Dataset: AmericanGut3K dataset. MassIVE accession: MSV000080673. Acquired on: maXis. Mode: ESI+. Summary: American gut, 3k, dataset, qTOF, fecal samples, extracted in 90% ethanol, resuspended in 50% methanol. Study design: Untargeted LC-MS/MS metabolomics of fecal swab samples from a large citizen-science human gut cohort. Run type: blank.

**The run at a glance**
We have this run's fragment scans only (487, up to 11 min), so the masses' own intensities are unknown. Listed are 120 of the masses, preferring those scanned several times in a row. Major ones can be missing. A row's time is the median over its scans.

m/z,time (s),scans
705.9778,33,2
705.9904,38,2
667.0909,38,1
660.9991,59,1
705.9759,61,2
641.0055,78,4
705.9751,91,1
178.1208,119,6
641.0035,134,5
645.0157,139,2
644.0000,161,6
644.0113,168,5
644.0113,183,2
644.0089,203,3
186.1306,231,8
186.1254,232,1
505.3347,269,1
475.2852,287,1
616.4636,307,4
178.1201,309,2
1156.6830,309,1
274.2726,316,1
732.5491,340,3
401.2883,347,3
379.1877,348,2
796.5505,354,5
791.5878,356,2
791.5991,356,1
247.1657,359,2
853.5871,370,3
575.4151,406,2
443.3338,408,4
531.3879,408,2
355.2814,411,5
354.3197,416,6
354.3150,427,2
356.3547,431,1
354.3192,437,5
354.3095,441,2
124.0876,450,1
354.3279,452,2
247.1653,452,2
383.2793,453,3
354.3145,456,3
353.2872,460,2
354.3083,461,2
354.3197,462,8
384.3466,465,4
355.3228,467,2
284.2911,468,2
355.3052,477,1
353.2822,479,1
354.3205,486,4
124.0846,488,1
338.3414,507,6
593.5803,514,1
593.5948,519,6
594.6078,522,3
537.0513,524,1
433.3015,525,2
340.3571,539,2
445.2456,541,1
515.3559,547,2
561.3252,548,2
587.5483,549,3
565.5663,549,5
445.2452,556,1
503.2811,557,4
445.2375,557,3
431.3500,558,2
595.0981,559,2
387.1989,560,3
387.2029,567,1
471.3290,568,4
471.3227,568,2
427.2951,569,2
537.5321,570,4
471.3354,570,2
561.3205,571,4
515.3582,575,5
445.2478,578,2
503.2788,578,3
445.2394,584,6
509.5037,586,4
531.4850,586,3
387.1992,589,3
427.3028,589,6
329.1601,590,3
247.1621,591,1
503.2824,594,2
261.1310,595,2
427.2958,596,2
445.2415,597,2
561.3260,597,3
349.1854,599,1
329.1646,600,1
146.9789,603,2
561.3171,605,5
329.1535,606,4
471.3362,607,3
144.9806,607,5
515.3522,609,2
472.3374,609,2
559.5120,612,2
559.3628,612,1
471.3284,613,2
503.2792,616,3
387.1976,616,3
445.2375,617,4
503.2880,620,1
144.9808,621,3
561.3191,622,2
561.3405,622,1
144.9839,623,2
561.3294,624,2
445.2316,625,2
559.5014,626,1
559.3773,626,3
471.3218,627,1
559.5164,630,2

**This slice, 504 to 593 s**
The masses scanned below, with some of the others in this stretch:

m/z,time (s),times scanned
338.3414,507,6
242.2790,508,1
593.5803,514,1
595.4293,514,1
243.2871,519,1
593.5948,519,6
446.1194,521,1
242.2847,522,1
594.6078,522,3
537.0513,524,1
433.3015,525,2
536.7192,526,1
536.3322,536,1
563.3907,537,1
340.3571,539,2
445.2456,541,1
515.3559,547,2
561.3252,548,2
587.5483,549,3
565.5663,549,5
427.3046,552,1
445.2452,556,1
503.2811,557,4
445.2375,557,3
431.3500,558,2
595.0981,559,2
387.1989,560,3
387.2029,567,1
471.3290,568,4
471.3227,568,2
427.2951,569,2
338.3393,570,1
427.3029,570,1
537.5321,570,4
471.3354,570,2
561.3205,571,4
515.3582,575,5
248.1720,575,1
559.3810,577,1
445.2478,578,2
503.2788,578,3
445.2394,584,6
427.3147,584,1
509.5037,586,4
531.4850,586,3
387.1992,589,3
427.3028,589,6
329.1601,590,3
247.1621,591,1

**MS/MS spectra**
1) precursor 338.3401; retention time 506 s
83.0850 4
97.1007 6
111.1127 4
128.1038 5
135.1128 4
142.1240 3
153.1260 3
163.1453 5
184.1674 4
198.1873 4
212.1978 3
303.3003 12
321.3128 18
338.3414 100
Precursor loses NH3 to 321.3128. Best ion formula, uncertain: C22H44NO+.

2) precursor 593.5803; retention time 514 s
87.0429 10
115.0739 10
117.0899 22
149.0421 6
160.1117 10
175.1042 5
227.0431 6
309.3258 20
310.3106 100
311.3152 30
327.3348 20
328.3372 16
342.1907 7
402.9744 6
Small ions: 160.1117 C11H14N+, 87.0429 C4H7O2+.

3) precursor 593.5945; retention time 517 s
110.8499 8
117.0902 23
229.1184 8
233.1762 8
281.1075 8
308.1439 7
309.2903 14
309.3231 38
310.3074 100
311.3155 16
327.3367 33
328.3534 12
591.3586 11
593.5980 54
Best ion formula, uncertain: C38H77N2O2+. This scan alone may not settle the call.

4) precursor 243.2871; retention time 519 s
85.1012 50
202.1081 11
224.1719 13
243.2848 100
Best ion formula, uncertain: C16H36N+. The selected precursor is its M+1 isotope peak. Estimated probability 0.74.

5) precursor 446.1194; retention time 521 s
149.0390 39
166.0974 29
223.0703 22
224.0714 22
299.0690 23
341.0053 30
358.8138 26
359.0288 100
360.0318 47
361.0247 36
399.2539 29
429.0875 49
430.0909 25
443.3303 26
No annotation.

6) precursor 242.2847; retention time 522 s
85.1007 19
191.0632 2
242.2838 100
The ion is C16H36N+. This scan alone may not settle the call. Estimated probability 0.96.

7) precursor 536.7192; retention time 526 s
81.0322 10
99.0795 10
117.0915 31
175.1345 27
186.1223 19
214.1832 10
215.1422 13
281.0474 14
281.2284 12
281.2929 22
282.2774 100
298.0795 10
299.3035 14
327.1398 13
Small ions: 117.0915 C6H13O2+.

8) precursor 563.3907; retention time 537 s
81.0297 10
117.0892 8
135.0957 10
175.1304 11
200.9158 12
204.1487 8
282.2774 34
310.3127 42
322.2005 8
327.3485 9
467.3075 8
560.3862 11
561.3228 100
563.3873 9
Best ion formula, uncertain: C33H55O7+. This scan alone may not settle the call. Much of the strong signal is not assigned to this ion.

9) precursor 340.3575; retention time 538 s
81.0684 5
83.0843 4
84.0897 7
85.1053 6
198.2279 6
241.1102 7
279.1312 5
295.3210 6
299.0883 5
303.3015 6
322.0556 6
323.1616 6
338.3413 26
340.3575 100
Best ion formula, uncertain: C22H46NO+.

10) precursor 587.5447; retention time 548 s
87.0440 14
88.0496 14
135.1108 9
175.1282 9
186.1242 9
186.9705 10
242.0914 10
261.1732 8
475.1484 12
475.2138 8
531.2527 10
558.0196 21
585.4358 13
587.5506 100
Best ion formula, uncertain: C36H72N2NaO2+. This ion alone may not settle the call.

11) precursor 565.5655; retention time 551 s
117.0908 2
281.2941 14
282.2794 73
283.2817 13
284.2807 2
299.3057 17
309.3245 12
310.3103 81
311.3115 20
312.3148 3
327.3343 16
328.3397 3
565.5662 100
Assigned ions: 327.3343 C20H43N2O+, 310.3103 C20H40NO+, 309.3245 C20H41N2+, 299.3057 C18H39N2O+, 282.2794 C18H36NO+, 281.2941 C18H37N2+. [M+H]+ of C36H72N2O2; probably N-[2-(hexadecanoylamino)ethyl]octadecanamide, CCCCCCCCCCCCCCCCCC(=O)NCCNC(=O)CCCCCCCCCCCCCCC or a near isomer. Estimated probability 0.73. Class: Fatty Acyls.

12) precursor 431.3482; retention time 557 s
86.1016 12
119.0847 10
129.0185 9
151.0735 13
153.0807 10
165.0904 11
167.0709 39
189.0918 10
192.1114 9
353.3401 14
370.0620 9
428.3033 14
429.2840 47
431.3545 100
Small ions: 167.0709 C9H11O3+, 129.0185 C5H5O4+, 119.0847 C9H11+.

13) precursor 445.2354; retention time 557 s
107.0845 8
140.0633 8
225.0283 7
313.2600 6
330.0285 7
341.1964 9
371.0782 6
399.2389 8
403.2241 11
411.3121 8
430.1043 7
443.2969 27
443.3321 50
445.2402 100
Precursor loses C2H2O to 403.2241. Small ions: 107.0845 C8H11+.

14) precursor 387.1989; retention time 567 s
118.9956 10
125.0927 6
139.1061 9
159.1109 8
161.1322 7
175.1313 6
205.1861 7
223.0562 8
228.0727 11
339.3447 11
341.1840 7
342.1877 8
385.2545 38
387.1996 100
Small ions: 161.1322 C12H17+.

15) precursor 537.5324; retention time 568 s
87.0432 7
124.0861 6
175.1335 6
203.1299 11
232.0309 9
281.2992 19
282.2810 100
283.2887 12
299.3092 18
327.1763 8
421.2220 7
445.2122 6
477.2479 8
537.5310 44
Best ion formula, uncertain: C34H69N2O2+. This scan alone may not settle the call.

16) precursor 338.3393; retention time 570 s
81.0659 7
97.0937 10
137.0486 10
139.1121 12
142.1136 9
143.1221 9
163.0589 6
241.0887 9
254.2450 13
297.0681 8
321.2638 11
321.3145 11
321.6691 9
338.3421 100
Best ion formula, uncertain: C22H44NO+. This scan alone may not settle the call.

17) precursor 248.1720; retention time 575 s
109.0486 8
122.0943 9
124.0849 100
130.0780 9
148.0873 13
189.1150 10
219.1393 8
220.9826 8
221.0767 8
Best ion formula, uncertain: C16H23O2+. The selected precursor is its M+1 isotope peak.

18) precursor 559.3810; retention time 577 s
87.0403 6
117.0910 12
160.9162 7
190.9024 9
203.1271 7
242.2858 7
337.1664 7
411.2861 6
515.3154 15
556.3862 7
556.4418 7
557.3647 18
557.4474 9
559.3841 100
Small ions: 117.0910 C6H13O2+.

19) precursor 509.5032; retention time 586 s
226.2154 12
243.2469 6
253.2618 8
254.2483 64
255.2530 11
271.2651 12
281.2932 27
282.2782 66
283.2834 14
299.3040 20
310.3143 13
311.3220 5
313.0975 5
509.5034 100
Assigned product ions: 282.2782 C18H36NO+, 281.2932 C18H37N2+, 254.2483 C16H32NO+. Best ion formula, uncertain: C32H65N2O2+. Estimated probability 0.53.

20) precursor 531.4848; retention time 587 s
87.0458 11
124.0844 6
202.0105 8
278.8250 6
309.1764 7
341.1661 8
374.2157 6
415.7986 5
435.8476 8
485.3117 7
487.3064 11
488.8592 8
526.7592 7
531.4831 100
The ion is C32H64N2NaO2+. This ion alone may not settle the call.

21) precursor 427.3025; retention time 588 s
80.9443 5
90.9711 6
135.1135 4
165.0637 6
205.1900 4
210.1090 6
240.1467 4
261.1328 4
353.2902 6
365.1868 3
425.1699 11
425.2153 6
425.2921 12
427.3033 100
Best ion formula, uncertain: C22H44NaO6+. This scan alone may not settle the call.

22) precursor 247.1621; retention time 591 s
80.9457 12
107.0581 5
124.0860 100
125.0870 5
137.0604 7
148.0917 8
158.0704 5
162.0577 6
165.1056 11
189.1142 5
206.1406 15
The ion at 124.0860 would be the monomer if this is a proton-bound dimer. Small ions: 124.0860 C6H10N3+.

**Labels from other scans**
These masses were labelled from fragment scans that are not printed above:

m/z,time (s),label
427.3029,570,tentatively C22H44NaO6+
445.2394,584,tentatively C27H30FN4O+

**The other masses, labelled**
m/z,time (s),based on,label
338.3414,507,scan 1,tentatively C22H44NO+
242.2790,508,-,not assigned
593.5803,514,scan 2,not assigned
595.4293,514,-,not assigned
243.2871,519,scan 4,perhaps an isotope peak of C16H36N+
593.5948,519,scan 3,tentatively C38H77N2O2+
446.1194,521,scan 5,not assigned
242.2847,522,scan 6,probably C16H36N+
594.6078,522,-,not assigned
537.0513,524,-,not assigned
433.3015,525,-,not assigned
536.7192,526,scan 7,not assigned
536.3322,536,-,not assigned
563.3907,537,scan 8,tentatively C33H55O7+ (the spectrum may be mixed)
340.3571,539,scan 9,tentatively C22H46NO+
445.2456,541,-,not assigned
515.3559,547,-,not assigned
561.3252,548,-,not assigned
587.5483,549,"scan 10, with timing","probably [M+Na]+ of the molecule that gives 565.5663 (likely N-[2-(hexadecanoylamino)ethyl]octadecanamide or an isomer), usually a lab contaminant"
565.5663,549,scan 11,"likely N-[2-(hexadecanoylamino)ethyl]octadecanamide or an isomer, C36H72N2O2 [M+H]+, usually a lab contaminant"
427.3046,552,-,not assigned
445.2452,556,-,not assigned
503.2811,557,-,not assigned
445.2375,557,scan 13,not assigned
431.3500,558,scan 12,not assigned
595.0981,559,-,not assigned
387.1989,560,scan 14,not assigned
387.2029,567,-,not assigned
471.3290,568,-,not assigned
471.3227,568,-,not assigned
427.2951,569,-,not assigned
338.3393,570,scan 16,tentatively C22H44NO+
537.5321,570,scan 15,tentatively C34H69N2O2+
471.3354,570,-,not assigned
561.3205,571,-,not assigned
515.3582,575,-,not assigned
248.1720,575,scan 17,perhaps an isotope peak of C16H23O2+
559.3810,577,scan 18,not assigned
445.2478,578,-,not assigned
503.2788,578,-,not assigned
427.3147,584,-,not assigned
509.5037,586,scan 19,tentatively C32H65N2O2+
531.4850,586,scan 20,probably C32H64N2NaO2+
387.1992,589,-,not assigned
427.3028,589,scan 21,tentatively C22H44NaO6+
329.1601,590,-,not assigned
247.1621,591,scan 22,not assigned

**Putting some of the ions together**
- At 549 s, 2 masses probably come from one molecule, likely N-[2-(hexadecanoylamino)ethyl]octadecanamide or an isomer (C36H72N2O2), usually a lab contaminant: 565.5663 [M+H]+ and 587.5483 [M+Na]+.